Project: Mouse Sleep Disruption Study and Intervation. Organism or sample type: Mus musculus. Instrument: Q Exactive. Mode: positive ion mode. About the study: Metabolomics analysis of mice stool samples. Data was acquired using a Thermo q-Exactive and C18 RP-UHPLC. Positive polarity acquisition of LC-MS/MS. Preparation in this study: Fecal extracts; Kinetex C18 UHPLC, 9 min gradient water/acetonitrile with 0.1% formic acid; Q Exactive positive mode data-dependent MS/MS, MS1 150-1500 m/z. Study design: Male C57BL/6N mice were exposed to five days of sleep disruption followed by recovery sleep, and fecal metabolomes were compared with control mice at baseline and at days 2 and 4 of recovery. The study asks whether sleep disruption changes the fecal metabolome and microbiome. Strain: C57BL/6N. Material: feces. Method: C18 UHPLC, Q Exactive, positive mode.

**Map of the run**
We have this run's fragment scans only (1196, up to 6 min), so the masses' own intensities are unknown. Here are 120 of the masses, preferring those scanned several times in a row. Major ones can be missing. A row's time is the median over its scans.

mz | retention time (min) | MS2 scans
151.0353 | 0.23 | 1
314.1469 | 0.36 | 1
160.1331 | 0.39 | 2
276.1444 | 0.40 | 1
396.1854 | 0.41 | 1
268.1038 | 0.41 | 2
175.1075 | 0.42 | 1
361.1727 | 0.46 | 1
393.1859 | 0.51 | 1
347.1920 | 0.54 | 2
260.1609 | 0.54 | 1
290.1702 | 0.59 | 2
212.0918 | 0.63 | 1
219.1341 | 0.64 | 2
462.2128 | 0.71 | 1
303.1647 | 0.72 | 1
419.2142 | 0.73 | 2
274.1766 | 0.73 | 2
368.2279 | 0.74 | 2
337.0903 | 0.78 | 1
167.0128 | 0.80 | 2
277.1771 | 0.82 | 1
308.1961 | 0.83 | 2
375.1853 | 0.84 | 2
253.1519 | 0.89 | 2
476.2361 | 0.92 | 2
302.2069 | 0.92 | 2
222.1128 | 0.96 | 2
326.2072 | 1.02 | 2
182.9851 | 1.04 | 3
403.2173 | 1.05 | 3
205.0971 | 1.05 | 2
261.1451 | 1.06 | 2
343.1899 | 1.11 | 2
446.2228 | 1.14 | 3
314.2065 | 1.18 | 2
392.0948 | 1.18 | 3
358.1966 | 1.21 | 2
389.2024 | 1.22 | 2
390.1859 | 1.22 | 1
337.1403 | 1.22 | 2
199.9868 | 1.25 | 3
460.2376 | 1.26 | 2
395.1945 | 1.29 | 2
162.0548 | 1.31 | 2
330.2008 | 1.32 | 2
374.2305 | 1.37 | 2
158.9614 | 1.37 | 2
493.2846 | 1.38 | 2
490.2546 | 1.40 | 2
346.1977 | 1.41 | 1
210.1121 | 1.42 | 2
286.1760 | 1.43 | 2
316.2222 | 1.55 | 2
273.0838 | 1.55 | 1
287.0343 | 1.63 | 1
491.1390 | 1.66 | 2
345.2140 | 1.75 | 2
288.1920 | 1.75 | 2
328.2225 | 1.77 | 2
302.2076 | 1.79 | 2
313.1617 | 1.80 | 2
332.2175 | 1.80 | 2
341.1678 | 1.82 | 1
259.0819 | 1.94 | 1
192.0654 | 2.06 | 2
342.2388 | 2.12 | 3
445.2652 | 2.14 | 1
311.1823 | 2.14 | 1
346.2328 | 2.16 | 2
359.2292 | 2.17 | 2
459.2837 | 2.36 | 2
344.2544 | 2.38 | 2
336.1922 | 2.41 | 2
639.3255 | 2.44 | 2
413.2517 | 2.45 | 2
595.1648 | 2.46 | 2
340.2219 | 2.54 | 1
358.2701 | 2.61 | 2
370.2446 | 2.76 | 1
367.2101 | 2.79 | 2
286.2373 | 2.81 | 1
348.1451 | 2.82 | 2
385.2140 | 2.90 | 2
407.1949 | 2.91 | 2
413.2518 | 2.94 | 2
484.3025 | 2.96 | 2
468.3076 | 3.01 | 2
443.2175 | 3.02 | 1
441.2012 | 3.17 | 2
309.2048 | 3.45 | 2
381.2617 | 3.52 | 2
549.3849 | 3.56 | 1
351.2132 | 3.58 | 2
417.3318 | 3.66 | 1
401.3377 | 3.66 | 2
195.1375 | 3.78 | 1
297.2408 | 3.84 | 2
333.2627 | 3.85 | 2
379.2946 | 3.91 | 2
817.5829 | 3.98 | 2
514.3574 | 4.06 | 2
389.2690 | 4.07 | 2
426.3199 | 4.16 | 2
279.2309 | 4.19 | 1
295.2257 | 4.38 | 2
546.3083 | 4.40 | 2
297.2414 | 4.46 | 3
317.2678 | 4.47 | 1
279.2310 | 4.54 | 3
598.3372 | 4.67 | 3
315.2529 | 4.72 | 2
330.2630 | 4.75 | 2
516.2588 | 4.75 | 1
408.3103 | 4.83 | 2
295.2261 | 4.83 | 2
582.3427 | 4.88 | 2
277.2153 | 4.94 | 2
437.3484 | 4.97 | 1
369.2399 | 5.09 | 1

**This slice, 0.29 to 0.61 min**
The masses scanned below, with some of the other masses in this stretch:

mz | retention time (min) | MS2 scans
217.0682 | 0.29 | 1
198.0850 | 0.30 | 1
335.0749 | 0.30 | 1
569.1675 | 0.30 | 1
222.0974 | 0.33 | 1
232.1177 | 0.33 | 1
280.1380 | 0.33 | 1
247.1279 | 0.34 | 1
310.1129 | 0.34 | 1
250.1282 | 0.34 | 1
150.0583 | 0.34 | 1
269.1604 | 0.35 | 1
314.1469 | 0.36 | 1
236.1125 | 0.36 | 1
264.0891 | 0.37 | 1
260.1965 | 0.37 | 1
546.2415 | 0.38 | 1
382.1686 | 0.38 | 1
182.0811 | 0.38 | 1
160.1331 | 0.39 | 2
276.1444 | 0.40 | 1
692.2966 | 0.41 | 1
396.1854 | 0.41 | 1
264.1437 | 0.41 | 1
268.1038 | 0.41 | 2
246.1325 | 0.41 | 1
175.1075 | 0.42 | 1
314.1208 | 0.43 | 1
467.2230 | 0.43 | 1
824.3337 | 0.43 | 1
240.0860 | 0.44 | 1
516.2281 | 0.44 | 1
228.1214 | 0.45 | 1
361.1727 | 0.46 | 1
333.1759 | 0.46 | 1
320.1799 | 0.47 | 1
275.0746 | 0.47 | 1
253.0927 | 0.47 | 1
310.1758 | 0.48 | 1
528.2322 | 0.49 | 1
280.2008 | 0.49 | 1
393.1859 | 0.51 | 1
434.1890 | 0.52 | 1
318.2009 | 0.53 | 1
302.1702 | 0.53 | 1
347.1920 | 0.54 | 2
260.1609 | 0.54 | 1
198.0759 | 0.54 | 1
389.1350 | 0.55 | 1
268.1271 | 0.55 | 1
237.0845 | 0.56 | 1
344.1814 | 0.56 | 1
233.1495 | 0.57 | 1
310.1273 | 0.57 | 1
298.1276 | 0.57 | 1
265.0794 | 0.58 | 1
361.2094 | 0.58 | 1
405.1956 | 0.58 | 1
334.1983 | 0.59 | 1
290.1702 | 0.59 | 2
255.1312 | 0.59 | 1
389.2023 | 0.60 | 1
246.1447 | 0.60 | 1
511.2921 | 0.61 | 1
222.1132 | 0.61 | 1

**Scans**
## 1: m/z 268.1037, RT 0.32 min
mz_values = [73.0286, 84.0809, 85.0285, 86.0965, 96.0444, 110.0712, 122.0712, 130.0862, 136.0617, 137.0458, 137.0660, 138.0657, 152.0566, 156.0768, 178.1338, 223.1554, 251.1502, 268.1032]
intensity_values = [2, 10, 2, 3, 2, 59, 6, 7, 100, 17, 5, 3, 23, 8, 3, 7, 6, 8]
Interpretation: C10H14N5O4+; most likely C10H13N5O4 as [M+H]+. No structure assigned. This scan alone may not settle the call. (p = 0.89).
Candidates for C10H13N5O4 [M+H]+, with the chance of each:
2'-Deoxyguanosine, N=c1nc(O)c2ncn(C3CC(O)C(CO)O3)c2[nH]1 0.32
other 0.68
Annotated peaks:
m/z 268.1032 precursor
m/z 156.0768 C6H10N3O2+ loss of C4H4N2O2
m/z 152.0566 C5H6N5O+ loss of C5H8O3
m/z 137.0458 C5H5N4O+ loss of C5H9NO3
m/z 136.0617 C5H6N5+ loss of C5H8O4
m/z 130.0862 C6H12NO2+ loss of C4H2N4O2
m/z 122.0712 C6H8N3+ loss of C4H6N2O4
m/z 110.0712 C5H8N3+ loss of C5H6N2O4
m/z 84.0809 C5H10N+ loss of C5H4N4O4

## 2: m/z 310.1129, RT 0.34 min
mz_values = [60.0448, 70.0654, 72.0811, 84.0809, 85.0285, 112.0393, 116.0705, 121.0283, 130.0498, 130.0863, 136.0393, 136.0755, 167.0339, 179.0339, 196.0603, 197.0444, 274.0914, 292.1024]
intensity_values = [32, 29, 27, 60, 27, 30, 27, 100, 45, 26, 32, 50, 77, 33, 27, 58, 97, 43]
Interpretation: [M+H]+ of C11H19NO9; a weak lead is N-acetylneuraminate, CC(=O)NC1C(O)CC(O)(C(=O)O)OC1C(O)C(O)CO or something close to it. (p = 0.68).
Candidates for C11H19NO9 [M+H]+, with the chance of each:
N-acetylneuraminate, CC(=O)NC1C(O)CC(O)(C(=O)O)OC1C(O)C(O)CO 0.18
Aceneuramic acid, CC(=O)NC(C(O)CC(=O)C(=O)O)C(O)C(O)C(O)CO 0.16
CC(=O)NC1C(C(=O)O)OC(C(O)C(O)CO)C(O)C1O 0.06
CC(=O)NC(C(O)C(O)CO)C1OC(O)(C(=O)O)CC1O 0.04
CC(=O)NC1C(O)CC2(OC1C(O)C(O)CO)OC2(O)O 0.04
other 0.52
Annotated peaks:
m/z 292.1024 C11H18NO8+ loss of H2O
m/z 274.0914 C11H16NO7+ loss of 2 H2O
m/z 197.0444 C9H9O5+
m/z 196.0603 C9H10NO4+
m/z 179.0339 C9H7O4+
m/z 167.0339 C8H7O4+
m/z 136.0755 C8H10NO+
m/z 136.0393 C7H6NO2+
m/z 130.0863 C6H12NO2+ loss of C5H8O7
m/z 130.0498 C5H8NO3+ loss of C6H12O6
m/z 121.0283 C7H5O2+
m/z 116.0705 C5H10NO2+ loss of C6H10O7
m/z 112.0393 C5H6NO2+ loss of C6H14O7
m/z 85.0285 C4H5O2+
m/z 84.0809 C5H10N+
m/z 72.0811 C4H10N+
m/z 70.0654 C4H8N+
m/z 60.0448 C2H6NO+

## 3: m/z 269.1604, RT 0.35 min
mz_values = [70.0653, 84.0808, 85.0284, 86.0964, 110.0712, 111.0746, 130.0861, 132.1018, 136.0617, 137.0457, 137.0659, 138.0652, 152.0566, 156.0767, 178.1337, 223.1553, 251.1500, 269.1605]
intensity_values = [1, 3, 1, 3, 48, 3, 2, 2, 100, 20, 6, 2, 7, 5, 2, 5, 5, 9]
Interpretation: C12H21N4O3+; most likely C12H20N4O3 as [M+H]+. No structure assigned.

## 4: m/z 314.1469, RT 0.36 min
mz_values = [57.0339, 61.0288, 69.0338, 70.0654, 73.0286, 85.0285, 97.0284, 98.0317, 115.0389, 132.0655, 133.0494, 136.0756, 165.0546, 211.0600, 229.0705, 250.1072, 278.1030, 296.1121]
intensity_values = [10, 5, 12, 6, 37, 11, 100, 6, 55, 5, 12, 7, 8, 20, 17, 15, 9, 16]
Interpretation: Low-mass fragments fit 132.0655 C5H10NO3+, 115.0389 C5H7O3+, 85.0285 C4H5O2+, 73.0286 C3H5O2+, 70.0654 C4H8N+, 69.0338 C4H5O+, 57.0339 C3H5O+.

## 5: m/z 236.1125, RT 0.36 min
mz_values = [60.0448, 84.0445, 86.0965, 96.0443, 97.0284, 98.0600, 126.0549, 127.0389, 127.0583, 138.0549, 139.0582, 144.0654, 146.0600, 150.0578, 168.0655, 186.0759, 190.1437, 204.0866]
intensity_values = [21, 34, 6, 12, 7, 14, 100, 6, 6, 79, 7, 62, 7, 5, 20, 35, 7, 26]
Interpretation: Likely Methyl 2-acetamido-2-deoxy-glucopyranoside, COC1OC(CO)C(O)C(O)C1NC(C)=O or a close isomer (C9H17NO6, [M+H]+). (p = 0.83). Class: Organooxygen compounds.
Candidates for C9H17NO6 [M+H]+, with the chance of each:
Methyl 2-acetamido-2-deoxy-glucopyranoside, COC1OC(CO)C(O)C(O)C1NC(C)=O 0.29
COC1OC(CO)C(O)C(NC(C)=O)C1O 0.04
COC1OC(C(O)CO)C(O)C1NC(C)=O 0.03
other 0.64
Annotated peaks:
m/z 204.0866 C8H14NO5+ loss of CH4O
m/z 186.0759 C8H12NO4+
m/z 168.0655 C8H10NO3+
m/z 146.0600 C9H8NO+
m/z 144.0654 C6H10NO3+ loss of C3H8O3
m/z 138.0549 C7H8NO2+
m/z 127.0389 C6H7O3+
m/z 126.0549 C6H8NO2+
m/z 98.0600 C5H8NO+ loss of C4H10O5
m/z 97.0284 C5H5O2+
m/z 96.0443 C5H6NO+
m/z 86.0965 C5H12N+ loss of C4H6O6
m/z 84.0445 C4H6NO+ loss of C5H12O5
m/z 60.0448 C2H6NO+ loss of C7H12O5

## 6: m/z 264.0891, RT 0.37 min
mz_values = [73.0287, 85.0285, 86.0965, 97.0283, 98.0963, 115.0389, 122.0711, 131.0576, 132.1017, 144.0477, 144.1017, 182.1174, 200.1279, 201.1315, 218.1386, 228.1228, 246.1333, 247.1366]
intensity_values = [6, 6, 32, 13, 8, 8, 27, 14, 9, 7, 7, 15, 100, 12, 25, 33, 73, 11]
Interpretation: Low-mass fragments fit 115.0389 C5H7O3+, 98.0963 C6H12N+, 86.0965 C5H12N+, 85.0285 C4H5O2+, 73.0287 C3H5O2+. Possible markers: 86.0965 (leucine or isoleucine immonium).

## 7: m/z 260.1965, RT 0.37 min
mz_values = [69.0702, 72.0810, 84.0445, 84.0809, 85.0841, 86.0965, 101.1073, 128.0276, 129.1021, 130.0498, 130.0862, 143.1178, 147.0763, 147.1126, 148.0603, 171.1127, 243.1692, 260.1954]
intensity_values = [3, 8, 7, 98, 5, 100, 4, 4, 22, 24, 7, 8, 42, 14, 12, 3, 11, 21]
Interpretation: C12H26N3O3+; most likely C12H25N3O3 as [M+H]+. No structure assigned. (p = 0.98). Class: Carboxylic acids and derivatives.
Candidates for C12H25N3O3 [M+H]+, with the chance of each:
Lysyl-Isoleucine, CCC(C)C(NC(=O)C(N)CCCCN)C(=O)O 0.09
isoleucyl-lysine, CCC(C)C(N)C(=O)NC(CCCCN)C(=O)O 0.05
H-Lys-Leu-OH, CC(C)CC(NC(=O)C(N)CCCCN)C(=O)O 0.05
6-amino-2-(2-aminohexanoylamino)hexanoic acid, CCCCC(N)C(=O)NC(CCCCN)C(=O)O 0.03
other 0.78
Annotated peaks:
m/z 260.1954 precursor
m/z 243.1692 C12H23N2O3+ loss of NH3
m/z 147.1126 C6H15N2O2+ loss of C6H11NO
m/z 147.0763 C5H11N2O3+ loss of C7H15N
m/z 143.1178 C7H15N2O+ loss of C5H11NO2
m/z 130.0862 C6H12NO2+ loss of C6H14N2O
m/z 130.0498 C5H8NO3+ loss of C7H18N2
m/z 129.1021 C6H13N2O+ loss of C6H13NO2
m/z 101.1073 C5H13N2+ loss of C7H13NO3
m/z 86.0965 C5H12N+ loss of C7H14N2O3
m/z 84.0809 C5H10N+ loss of C7H16N2O3
m/z 84.0445 C4H6NO+ loss of C8H20N2O2
m/z 72.0810 C4H10N+ loss of C8H16N2O3

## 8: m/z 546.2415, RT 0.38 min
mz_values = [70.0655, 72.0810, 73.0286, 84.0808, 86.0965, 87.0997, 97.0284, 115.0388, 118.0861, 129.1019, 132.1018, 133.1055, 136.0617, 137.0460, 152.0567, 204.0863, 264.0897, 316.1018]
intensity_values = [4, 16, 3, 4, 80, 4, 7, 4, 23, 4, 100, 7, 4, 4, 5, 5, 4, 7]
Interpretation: Tentative composition C22H36N5O11+. This spectrum alone may not be enough to confirm it. (p = 0.71).
Candidates for C22H35N5O11 [M+H]+, with the chance of each:
CC(C)C(NC(=O)C(N)CC(=O)O)C(=O)N1CCCC1C(=O)NC(CO)C(=O)NC(CCC(=O)O)C(=O)O (in silico) 0.14
other 0.86
Annotated peaks:
m/z 316.1018 C13H18NO8+
m/z 204.0863 C8H14NO5+
m/z 152.0567 C5H6N5O+
m/z 136.0617 C5H6N5+
m/z 132.1018 C6H14NO2+
m/z 118.0861 C5H12NO2+
m/z 115.0388 C5H7O3+
m/z 97.0284 C5H5O2+
m/z 86.0965 C5H12N+
m/z 72.0810 C4H10N+

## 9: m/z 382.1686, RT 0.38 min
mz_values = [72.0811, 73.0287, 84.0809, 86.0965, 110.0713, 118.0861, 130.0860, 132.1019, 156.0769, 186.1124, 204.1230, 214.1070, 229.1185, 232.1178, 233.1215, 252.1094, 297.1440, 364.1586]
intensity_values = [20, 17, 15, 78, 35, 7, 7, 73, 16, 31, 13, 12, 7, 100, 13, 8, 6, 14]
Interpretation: C15H28NO10+; most likely C15H27NO10 as [M+H]+. No structure assigned. (p = 0.87). Class: Carboxylic acids and derivatives.
Annotated peaks:
m/z 364.1586 C15H26NO9+ loss of H2O
m/z 232.1178 C10H18NO5+ loss of C5H10O5
m/z 214.1070 C10H16NO4+ loss of C5H12O6
m/z 204.1230 C9H18NO4+ loss of C6H10O6
m/z 186.1124 C9H16NO3+ loss of C6H12O7
m/z 132.1019 C6H14NO2+
m/z 130.0860 C6H12NO2+
m/z 118.0861 C5H12NO2+
m/z 86.0965 C5H12N+
m/z 84.0809 C5H10N+
m/z 73.0287 C3H5O2+
m/z 72.0811 C4H10N+

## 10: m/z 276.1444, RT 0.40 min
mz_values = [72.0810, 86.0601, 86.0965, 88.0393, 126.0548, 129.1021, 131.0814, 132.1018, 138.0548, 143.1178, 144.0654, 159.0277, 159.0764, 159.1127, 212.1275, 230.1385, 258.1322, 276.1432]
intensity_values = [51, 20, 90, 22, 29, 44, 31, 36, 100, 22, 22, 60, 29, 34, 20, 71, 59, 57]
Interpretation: Tentative composition C12H22NO6+. This scan alone may not settle the call. (p = 0.78).
Annotated peaks:
m/z 276.1432 precursor
m/z 258.1322 C12H20NO5+ loss of H2O
m/z 230.1385 C11H20NO4+ loss of CH2O2
m/z 212.1275 C11H18NO3+ loss of CH2O2 + H2O
m/z 144.0654 C6H10NO3+ loss of C6H12O3
m/z 138.0548 C7H8NO2+
m/z 132.1018 C6H14NO2+ loss of C6H8O4
m/z 126.0548 C6H8NO2+ loss of C6H14O4
m/z 88.0393 C3H6NO2+ loss of C9H16O4
m/z 86.0965 C5H12N+ loss of C7H10O6
m/z 86.0601 C4H8NO+ loss of C8H14O5
m/z 72.0810 C4H10N+

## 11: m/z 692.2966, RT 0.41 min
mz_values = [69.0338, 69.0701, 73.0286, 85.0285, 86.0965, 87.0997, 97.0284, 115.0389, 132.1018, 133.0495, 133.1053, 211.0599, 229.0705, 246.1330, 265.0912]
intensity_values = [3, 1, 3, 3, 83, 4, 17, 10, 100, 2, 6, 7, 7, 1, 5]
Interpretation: Low-mass fragments fit 115.0389 C5H7O3+, 86.0965 C5H12N+. Possible markers: 86.0965 (leucine or isoleucine immonium). Tentative formulas, best first: C27H50NO19+ 0.26.

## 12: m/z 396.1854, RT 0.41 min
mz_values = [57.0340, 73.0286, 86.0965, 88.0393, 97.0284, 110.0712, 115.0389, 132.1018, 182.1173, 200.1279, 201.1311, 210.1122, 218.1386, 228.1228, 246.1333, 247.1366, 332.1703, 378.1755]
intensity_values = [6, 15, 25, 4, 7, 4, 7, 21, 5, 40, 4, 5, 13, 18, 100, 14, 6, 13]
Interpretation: C16H30NO10+; most likely C16H29NO10 as [M+H]+. No structure assigned. (p = 0.79).
Annotated peaks:
m/z 378.1755 C16H28NO9+ loss of H2O
m/z 332.1703 C15H26NO7+ loss of CH2O2 + H2O
m/z 246.1333 C11H20NO5+ loss of C5H10O5
m/z 228.1228 C11H18NO4+ loss of C5H12O6
m/z 218.1386 C10H20NO4+ loss of C6H10O6
m/z 210.1122 C11H16NO3+
m/z 200.1279 C10H18NO3+ loss of C6H12O7
m/z 182.1173 C10H16NO2+
m/z 132.1018 C6H14NO2+
m/z 115.0389 C5H7O3+
m/z 97.0284 C5H5O2+
m/z 88.0393 C3H6NO2+
m/z 86.0965 C5H12N+
m/z 73.0286 C3H5O2+
m/z 57.0340 C3H5O+

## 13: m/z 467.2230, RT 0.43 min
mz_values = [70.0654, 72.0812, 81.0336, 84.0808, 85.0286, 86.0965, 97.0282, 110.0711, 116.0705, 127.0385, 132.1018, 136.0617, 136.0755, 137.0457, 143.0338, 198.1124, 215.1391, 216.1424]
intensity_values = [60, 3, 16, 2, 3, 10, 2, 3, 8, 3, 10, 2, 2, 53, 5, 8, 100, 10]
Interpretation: Tentative composition C19H35N2O11+. Another ion of the same compound would help confirm this. (p = 0.75).
Annotated peaks:
m/z 215.1391 C10H19N2O3+
m/z 198.1124 C10H16NO3+
m/z 143.0338 C6H7O4+
m/z 132.1018 C6H14NO2+
m/z 116.0705 C5H10NO2+
m/z 86.0965 C5H12N+
m/z 81.0336 C5H5O+
m/z 70.0654 C4H8N+

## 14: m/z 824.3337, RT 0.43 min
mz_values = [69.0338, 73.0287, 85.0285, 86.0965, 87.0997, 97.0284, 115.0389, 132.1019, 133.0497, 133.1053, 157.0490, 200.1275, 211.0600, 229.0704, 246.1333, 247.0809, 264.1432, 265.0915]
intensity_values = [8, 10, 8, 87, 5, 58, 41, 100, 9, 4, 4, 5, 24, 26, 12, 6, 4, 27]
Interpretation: Low-mass fragments fit 115.0389 C5H7O3+, 86.0965 C5H12N+, 85.0285 C4H5O2+, 73.0287 C3H5O2+, 69.0338 C4H5O+. Possible markers: 86.0965 (leucine or isoleucine immonium).

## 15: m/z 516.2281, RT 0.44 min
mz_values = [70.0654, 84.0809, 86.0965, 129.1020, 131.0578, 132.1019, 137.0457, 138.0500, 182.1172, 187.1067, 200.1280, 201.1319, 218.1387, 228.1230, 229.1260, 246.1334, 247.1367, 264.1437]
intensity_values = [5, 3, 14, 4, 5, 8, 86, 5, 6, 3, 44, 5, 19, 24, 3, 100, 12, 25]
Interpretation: Low-mass fragments fit 86.0965 C5H12N+, 70.0654 C4H8N+.

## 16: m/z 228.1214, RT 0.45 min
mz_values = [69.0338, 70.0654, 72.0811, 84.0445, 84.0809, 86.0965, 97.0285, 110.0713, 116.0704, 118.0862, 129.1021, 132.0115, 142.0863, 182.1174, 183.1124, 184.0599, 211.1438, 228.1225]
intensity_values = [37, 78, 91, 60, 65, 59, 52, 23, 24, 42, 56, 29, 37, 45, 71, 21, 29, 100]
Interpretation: C11H18NO4+; most likely C11H17NO4 as [M+H]+. No structure assigned. (p = 0.79). Class: Carboxylic acids and derivatives.
Candidates for C11H17NO4 [M+H]+, with the chance of each:
CCC(C)C(NC(=O)C=CC(C)=O)C(=O)O (in silico) 0.12
CC(=O)C=CC(=O)NC(CC(C)C)C(=O)O (in silico) 0.03
other 0.85
Annotated peaks:
m/z 228.1225 precursor
m/z 184.0599 C8H10NO4+ loss of C3H8
m/z 182.1174 C10H16NO2+ loss of CH2O2
m/z 142.0863 C7H12NO2+ loss of C4H6O2
m/z 118.0862 C5H12NO2+ loss of C6H6O2
m/z 116.0704 C5H10NO2+ loss of C6H8O2
m/z 97.0285 C5H5O2+ loss of C6H13NO2
m/z 86.0965 C5H12N+ loss of C6H6O4
m/z 84.0809 C5H10N+ loss of C6H8O4
m/z 84.0445 C4H6NO+ loss of C7H12O3
m/z 72.0811 C4H10N+ loss of C7H8O4
m/z 70.0654 C4H8N+ loss of C7H10O4
m/z 69.0338 C4H5O+ loss of C7H13NO3

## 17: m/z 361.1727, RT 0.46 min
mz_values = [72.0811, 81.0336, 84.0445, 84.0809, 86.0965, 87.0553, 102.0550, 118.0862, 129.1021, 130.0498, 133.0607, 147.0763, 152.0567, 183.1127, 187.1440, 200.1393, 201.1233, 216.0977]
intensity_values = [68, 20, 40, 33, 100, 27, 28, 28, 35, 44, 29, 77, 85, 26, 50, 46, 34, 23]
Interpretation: C14H25N4O7+; most likely C14H24N4O7 as [M+H]+. No structure assigned. (p = 0.98).
Candidates for C14H24N4O7 [M+H]+, with the chance of each:
Glu-Val-Asn, CC(C)C(NC(=O)C(N)CCC(=O)O)C(=O)NC(CC(N)=O)C(=O)O 0.09
Glu-Asn-Val, CC(C)C(NC(=O)C(CC(N)=O)NC(=O)C(N)CCC(=O)O)C(=O)O 0.03
other 0.88
Annotated peaks:
m/z 216.0977 C8H14N3O4+ loss of C6H11NO3
m/z 201.1233 C9H17N2O3+ loss of C5H8N2O4
m/z 200.1393 C9H18N3O2+ loss of C5H7NO5
m/z 187.1440 C9H19N2O2+ loss of C5H6N2O5
m/z 183.1127 C9H15N2O2+ loss of C5H10N2O5
m/z 147.0763 C5H11N2O3+
m/z 133.0607 C4H9N2O3+
m/z 130.0498 C5H8NO3+
m/z 129.1021 C6H13N2O+
m/z 118.0862 C5H12NO2+
m/z 102.0550 C4H8NO2+
m/z 87.0553 C3H7N2O+
m/z 86.0965 C5H12N+
m/z 84.0809 C5H10N+
m/z 84.0445 C4H6NO+
m/z 81.0336 C5H5O+
m/z 72.0811 C4H10N+

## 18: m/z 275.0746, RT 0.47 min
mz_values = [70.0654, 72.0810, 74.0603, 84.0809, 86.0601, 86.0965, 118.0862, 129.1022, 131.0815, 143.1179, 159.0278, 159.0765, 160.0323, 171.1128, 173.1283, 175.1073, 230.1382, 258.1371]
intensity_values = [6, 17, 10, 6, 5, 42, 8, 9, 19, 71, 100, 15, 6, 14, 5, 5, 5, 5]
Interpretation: Likely Deoxyinosine, O=c1[nH]cnc2c1ncn2C1CC(O)C(CO)O1 (C10H12N4O4, [M+Na]+).

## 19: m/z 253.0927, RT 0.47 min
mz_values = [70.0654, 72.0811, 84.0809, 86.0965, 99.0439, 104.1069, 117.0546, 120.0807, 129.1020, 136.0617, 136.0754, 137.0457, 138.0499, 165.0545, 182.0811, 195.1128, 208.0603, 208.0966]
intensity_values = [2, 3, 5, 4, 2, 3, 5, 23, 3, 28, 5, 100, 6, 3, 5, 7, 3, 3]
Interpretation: Appears at about the same time as scan 18, and together they fit one molecule, C10H12N4O4, as [M+Na]+ there and [M+H]+ here. Likely Deoxyinosine, O=c1[nH]cnc2c1ncn2C1CC(O)C(CO)O1 (C10H12N4O4, [M+H]+). (p = 0.73). Class: Purine nucleosides.
Candidates for C10H12N4O4 [M+H]+, with the chance of each:
Deoxyinosine, O=c1[nH]cnc2c1ncn2C1CC(O)C(CO)O1 0.73
other 0.27
Annotated peaks:
m/z 182.0811 C9H12NO3+ loss of CHN3O
m/z 137.0457 C5H5N4O+ (piece *n1cnc2c(=O)[nH]cnc21)
m/z 136.0754 C8H10NO+ loss of C2H3N3O3
m/z 120.0807 C8H10N+ loss of C2H3N3O4
m/z 117.0546 C5H9O3+ (piece *C1CC(O)C(CO)O1)
m/z 84.0809 C5H10N+ loss of C5H3N3O4

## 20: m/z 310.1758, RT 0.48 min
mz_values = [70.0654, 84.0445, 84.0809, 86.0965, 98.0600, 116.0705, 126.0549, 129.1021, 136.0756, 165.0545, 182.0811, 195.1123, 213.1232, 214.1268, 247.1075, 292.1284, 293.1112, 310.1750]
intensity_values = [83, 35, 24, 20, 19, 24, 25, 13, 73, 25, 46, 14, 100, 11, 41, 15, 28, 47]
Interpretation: Likely Pro-Pro-Pro, O=C(O)C1CCCN1C(=O)C1CCCN1C(=O)C1CCCN1 or a close isomer (C15H23N3O4, [M+H]+). (p = 0.70).
Annotated peaks:
m/z 310.1750 precursor
m/z 247.1075 C13H15N2O3+
m/z 213.1232 C10H17N2O3+ loss of C5H7NO
m/z 195.1123 C10H15N2O2+ loss of C5H9NO2
m/z 182.0811 C9H12NO3+ loss of C6H12N2O
m/z 165.0545 C9H9O3+ loss of C6H15N3O
m/z 136.0756 C8H10NO+ loss of C7H14N2O3
m/z 129.1021 C6H13N2O+ loss of C9H11NO3
m/z 126.0549 C6H8NO2+ loss of C9H16N2O2
m/z 116.0705 C5H10NO2+ loss of C10H14N2O2
m/z 98.0600 C5H8NO+
m/z 86.0965 C5H12N+
m/z 84.0809 C5H10N+
m/z 84.0445 C4H6NO+
m/z 70.0654 C4H8N+

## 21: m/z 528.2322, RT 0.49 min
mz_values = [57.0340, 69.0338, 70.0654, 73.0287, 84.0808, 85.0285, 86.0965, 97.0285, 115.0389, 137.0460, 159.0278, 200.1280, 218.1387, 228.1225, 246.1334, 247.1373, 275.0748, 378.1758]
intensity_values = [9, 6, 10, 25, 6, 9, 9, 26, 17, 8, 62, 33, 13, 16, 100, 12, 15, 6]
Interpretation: Low-mass fragments fit 115.0389 C5H7O3+, 86.0965 C5H12N+, 85.0285 C4H5O2+, 84.0808 C5H10N+, 73.0287 C3H5O2+, 70.0654 C4H8N+, 69.0338 C4H5O+, 57.0340 C3H5O+. Tentative formulas, best first: C20H39N3O11P+ 0.08.

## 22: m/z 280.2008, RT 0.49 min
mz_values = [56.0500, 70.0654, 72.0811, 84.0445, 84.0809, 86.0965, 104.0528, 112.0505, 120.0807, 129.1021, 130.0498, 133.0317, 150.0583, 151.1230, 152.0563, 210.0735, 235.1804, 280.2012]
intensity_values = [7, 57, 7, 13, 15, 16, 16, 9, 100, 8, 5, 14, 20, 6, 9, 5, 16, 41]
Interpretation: Losses from the precursor: CH3NO to 235.1804. Low-mass fragments fit 151.1230 C9H15N2+, 120.0807 C8H10N+, 86.0965 C5H12N+, 84.0809 C5H10N+, 84.0445 C4H6NO+, 72.0811 C4H10N+, 70.0654 C4H8N+, 56.0500 C3H6N+. Possible markers: 120.0807 (phenylalanine immonium), 86.0965 (leucine or isoleucine immonium), 70.0654 (proline immonium).

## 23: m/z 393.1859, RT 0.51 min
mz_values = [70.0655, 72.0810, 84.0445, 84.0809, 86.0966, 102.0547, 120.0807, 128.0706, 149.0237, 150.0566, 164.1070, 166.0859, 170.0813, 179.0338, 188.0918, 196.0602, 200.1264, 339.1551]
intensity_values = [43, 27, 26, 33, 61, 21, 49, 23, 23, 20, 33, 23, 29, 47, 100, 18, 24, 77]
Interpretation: C16H29N2O9+; most likely C16H28N2O9 as [M+H]+. No structure assigned. (p = 0.86).
Annotated peaks:
m/z 339.1551 C16H23N2O6+ loss of 3 H2O
m/z 196.0602 C9H10NO4+
m/z 188.0918 C8H14NO4+
m/z 179.0338 C9H7O4+
m/z 170.0813 C8H12NO3+
m/z 166.0859 C9H12NO2+
m/z 164.1070 C10H14NO+
m/z 149.0237 C8H5O3+
m/z 128.0706 C6H10NO2+
m/z 120.0807 C8H10N+
m/z 102.0547 C4H8NO2+
m/z 86.0966 C5H12N+
m/z 84.0809 C5H10N+
m/z 84.0445 C4H6NO+
m/z 72.0810 C4H10N+
m/z 70.0655 C4H8N+

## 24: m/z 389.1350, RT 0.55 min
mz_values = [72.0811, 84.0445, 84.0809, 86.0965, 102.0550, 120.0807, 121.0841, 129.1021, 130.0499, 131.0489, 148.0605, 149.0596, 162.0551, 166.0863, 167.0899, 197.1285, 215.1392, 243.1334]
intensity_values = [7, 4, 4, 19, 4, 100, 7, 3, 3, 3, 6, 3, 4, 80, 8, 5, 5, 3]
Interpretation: Low-mass fragments fit 120.0807 C8H10N+, 86.0965 C5H12N+, 72.0811 C4H10N+. Possible markers: 120.0807 (phenylalanine immonium), 86.0965 (leucine or isoleucine immonium).

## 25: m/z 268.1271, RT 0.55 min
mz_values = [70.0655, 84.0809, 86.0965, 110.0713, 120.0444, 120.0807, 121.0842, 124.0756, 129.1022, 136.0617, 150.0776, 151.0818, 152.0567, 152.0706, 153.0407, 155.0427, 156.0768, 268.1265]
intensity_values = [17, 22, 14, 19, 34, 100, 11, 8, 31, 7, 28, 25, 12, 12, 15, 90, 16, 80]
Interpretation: C10H19N3NaO4+; most likely C10H19N3O4 as [M+Na]+. No structure assigned. (p = 0.82).
Annotated peaks:
m/z 268.1265 precursor
m/z 156.0768 C6H10N3O2+ loss of C4H9NaO2
m/z 155.0427 C4H8N2NaO3+ loss of C6H11NO
m/z 152.0706 C8H10NO2+
m/z 129.1022 C6H13N2O+ loss of C4H6NNaO3
m/z 124.0756 C7H10NO+ loss of C3H9N2NaO3
m/z 120.0807 C8H10N+
m/z 120.0444 C7H6NO+
m/z 110.0713 C5H8N3+ loss of C5H11NaO4
m/z 86.0965 C5H12N+ loss of C5H7N2NaO4
m/z 84.0809 C5H10N+ loss of C5H9N2NaO4
m/z 70.0655 C4H8N+ loss of C6H11N2NaO4

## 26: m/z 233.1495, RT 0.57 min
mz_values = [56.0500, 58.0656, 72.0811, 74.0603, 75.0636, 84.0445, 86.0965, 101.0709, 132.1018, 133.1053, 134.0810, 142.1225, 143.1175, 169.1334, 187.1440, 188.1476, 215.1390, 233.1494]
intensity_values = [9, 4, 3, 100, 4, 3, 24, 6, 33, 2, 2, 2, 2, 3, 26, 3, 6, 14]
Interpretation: C10H21N2O4+; most likely C10H20N2O4 as [M+H]+. No structure assigned. (p = 0.99).
Annotated peaks:
m/z 233.1494 precursor
m/z 215.1390 C10H19N2O3+ loss of H2O
m/z 187.1440 C9H19N2O2+ loss of CH2O2
m/z 132.1018 C6H14NO2+ loss of C4H7NO2
m/z 101.0709 C4H9N2O+ loss of C6H12O3
m/z 86.0965 C5H12N+ loss of C5H9NO4
m/z 74.0603 C3H8NO+ loss of C7H13NO3
m/z 56.0500 C3H6N+ loss of C7H15NO4

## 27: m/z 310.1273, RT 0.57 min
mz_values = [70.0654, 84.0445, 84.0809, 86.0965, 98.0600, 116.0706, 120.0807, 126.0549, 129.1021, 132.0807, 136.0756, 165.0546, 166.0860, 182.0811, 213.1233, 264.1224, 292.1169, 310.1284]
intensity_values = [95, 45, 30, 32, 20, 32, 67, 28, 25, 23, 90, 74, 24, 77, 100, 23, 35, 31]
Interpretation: Tentative composition C15H20NO6+. (p = 0.78).
Annotated peaks:
m/z 310.1284 precursor
m/z 292.1169 C15H18NO5+ loss of H2O
m/z 264.1224 C14H18NO4+ loss of CH2O2
m/z 182.0811 C9H12NO3+ loss of C6H8O3
m/z 166.0860 C9H12NO2+ loss of C6H8O4
m/z 165.0546 C9H9O3+ loss of C6H11NO3
m/z 136.0756 C8H10NO+ loss of C7H10O5
m/z 132.0807 C9H10N+ loss of C6H10O6
m/z 126.0549 C6H8NO2+ loss of C9H12O4
m/z 120.0807 C8H10N+ loss of C7H10O6
m/z 116.0706 C5H10NO2+ loss of C10H10O4
m/z 98.0600 C5H8NO+
m/z 86.0965 C5H12N+
m/z 84.0809 C5H10N+
m/z 84.0445 C4H6NO+
m/z 70.0654 C4H8N+

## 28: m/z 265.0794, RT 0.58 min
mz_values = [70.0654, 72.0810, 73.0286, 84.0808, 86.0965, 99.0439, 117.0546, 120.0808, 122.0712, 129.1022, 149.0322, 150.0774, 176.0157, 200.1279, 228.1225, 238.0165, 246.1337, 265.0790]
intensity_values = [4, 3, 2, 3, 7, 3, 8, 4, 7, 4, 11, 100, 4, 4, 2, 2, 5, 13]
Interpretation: The ion is C10H14N2NaO5+.

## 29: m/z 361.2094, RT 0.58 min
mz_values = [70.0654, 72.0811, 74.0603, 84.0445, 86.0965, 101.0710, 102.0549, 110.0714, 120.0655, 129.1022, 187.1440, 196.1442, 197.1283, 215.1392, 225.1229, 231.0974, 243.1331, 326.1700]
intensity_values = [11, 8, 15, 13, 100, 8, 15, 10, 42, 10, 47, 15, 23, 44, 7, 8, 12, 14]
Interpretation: [M+H]+ of C15H28N4O6; a weak lead is Leu-Gln-Thr, CC(C)CC(N)C(=O)NC(CCC(N)=O)C(=O)NC(C(=O)O)C(C)O or something close to it. (p = 0.52).
Candidates for C15H28N4O6 [M+H]+, with the chance of each:
Leu-Gln-Thr, CC(C)CC(N)C(=O)NC(CCC(N)=O)C(=O)NC(C(=O)O)C(C)O 0.33
Leu-Thr-Gln, CC(C)CC(N)C(=O)NC(C(=O)NC(CCC(N)=O)C(=O)O)C(C)O 0.05
Ile-Gln-Thr, CCC(C)C(N)C(=O)NC(CCC(N)=O)C(=O)NC(C(=O)O)C(C)O 0.05
other 0.57
Annotated peaks:
m/z 326.1700 C15H24N3O5+ loss of H2O + NH3
m/z 243.1331 C11H19N2O4+ loss of C4H10N2O2
m/z 231.0974 C9H15N2O5+ loss of C6H14N2O
m/z 225.1229 C11H17N2O3+ loss of C4H12N2O3
m/z 215.1392 C10H19N2O3+ loss of C5H10N2O3
m/z 197.1283 C10H17N2O2+ loss of C5H12N2O4
m/z 196.1442 C10H18N3O+ loss of C5H11NO5
m/z 187.1440 C9H19N2O2+ loss of C6H10N2O4
m/z 129.1022 C6H13N2O+
m/z 120.0655 C4H10NO3+
m/z 110.0714 C5H8N3+
m/z 102.0549 C4H8NO2+
m/z 101.0710 C4H9N2O+
m/z 86.0965 C5H12N+
m/z 84.0445 C4H6NO+
m/z 74.0603 C3H8NO+
m/z 72.0811 C4H10N+
m/z 70.0654 C4H8N+

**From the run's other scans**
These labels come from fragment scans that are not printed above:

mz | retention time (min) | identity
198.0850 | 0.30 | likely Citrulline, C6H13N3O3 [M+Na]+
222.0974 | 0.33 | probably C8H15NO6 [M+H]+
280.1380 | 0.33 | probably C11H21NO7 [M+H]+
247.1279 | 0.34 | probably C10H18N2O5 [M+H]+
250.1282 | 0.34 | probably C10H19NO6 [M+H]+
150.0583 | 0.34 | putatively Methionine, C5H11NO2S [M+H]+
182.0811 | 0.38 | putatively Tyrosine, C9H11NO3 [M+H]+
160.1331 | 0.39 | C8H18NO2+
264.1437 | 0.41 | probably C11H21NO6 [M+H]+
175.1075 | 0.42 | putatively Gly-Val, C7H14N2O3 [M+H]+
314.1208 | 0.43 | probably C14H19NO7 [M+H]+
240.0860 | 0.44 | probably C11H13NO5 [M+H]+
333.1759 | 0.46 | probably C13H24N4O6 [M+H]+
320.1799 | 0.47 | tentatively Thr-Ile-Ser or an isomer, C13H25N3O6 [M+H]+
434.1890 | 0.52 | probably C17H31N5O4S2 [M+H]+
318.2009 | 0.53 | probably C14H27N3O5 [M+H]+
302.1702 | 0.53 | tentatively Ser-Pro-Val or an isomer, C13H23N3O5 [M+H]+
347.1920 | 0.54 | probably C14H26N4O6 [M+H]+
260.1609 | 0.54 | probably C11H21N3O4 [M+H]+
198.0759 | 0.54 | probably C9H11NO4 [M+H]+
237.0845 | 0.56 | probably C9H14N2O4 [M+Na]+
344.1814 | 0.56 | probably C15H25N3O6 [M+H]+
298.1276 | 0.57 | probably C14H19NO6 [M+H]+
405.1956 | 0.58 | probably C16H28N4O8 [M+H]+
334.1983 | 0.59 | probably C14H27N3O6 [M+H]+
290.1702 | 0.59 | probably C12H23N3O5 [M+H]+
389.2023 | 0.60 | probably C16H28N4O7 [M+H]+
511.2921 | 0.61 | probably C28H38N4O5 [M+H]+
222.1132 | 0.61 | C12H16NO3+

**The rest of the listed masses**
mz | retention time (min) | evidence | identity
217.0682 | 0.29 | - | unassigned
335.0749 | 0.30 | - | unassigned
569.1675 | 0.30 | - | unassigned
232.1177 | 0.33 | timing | probably [M+H-H2O]+ of the molecule that gives 250.1282 (C10H19NO6)
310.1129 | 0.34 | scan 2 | tentatively N-acetylneuraminate or an isomer, C11H19NO9 [M+H]+
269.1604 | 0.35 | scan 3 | probably C12H20N4O3 [M+H]+
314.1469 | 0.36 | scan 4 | unassigned
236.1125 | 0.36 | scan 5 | likely Methyl 2-acetamido-2-deoxy-glucopyranoside or an isomer, C9H17NO6 [M+H]+
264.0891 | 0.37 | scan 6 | unassigned
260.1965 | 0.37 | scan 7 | probably C12H25N3O3 [M+H]+
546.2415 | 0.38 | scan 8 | tentatively C22H36N5O11+
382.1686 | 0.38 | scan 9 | probably C15H27NO10 [M+H]+
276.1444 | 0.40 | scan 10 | tentatively C12H22NO6+
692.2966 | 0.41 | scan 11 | unassigned
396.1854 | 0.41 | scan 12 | probably C16H29NO10 [M+H]+
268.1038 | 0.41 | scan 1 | probably C10H13N5O4 [M+H]+
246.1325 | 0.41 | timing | probably [M+H-H2O]+ of the molecule that gives 264.1437 (C11H21NO6)
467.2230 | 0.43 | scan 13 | tentatively C19H35N2O11+
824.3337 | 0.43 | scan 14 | unassigned
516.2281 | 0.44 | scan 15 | unassigned
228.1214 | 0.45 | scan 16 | probably C11H17NO4 [M+H]+
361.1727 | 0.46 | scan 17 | probably C14H24N4O7 [M+H]+
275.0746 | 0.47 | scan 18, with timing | probably [M+Na]+ of the molecule that gives 253.0927 (likely Deoxyinosine)
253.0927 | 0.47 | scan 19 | likely Deoxyinosine, C10H12N4O4 [M+H]+
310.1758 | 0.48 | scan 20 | likely Pro-Pro-Pro or an isomer, C15H23N3O4 [M+H]+
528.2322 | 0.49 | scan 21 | unassigned
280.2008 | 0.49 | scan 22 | unassigned
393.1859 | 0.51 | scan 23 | probably C16H28N2O9 [M+H]+
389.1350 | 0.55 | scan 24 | unassigned
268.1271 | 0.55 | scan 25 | probably C10H19N3O4 [M+Na]+
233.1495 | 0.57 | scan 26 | probably C10H20N2O4 [M+H]+
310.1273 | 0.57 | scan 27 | tentatively C15H20NO6+
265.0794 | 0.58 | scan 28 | probably C10H14N2NaO5+
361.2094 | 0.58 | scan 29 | tentatively Leu-Gln-Thr or an isomer, C15H28N4O6 [M+H]+
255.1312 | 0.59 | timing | probably [M+Na]+ of the molecule that gives 233.1495 (C10H20N2O4)
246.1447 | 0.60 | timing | probably [M+H]+ of the molecule that gives 268.1271 (C10H19N3O4)

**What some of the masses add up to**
- At 0.34 min, 2 masses probably come from one molecule, C10H19NO6: 250.1282 [M+H]+ and 232.1177 [M+H-H2O]+.
- At 0.41 min, 2 masses probably come from one molecule, C11H21NO6: 264.1437 [M+H]+ and 246.1325 [M+H-H2O]+.
- At 0.47 min, 2 masses probably come from one molecule, likely Deoxyinosine (C10H12N4O4): 253.0927 [M+H]+ and 275.0746 [M+Na]+.
- At 0.55 min, 2 masses probably come from one molecule, C10H19N3O4: 268.1271 [M+Na]+ and 246.1447 [M+H]+.
- At 0.57 min, 2 masses probably come from one molecule, C10H20N2O4: 233.1495 [M+H]+ and 255.1312 [M+Na]+.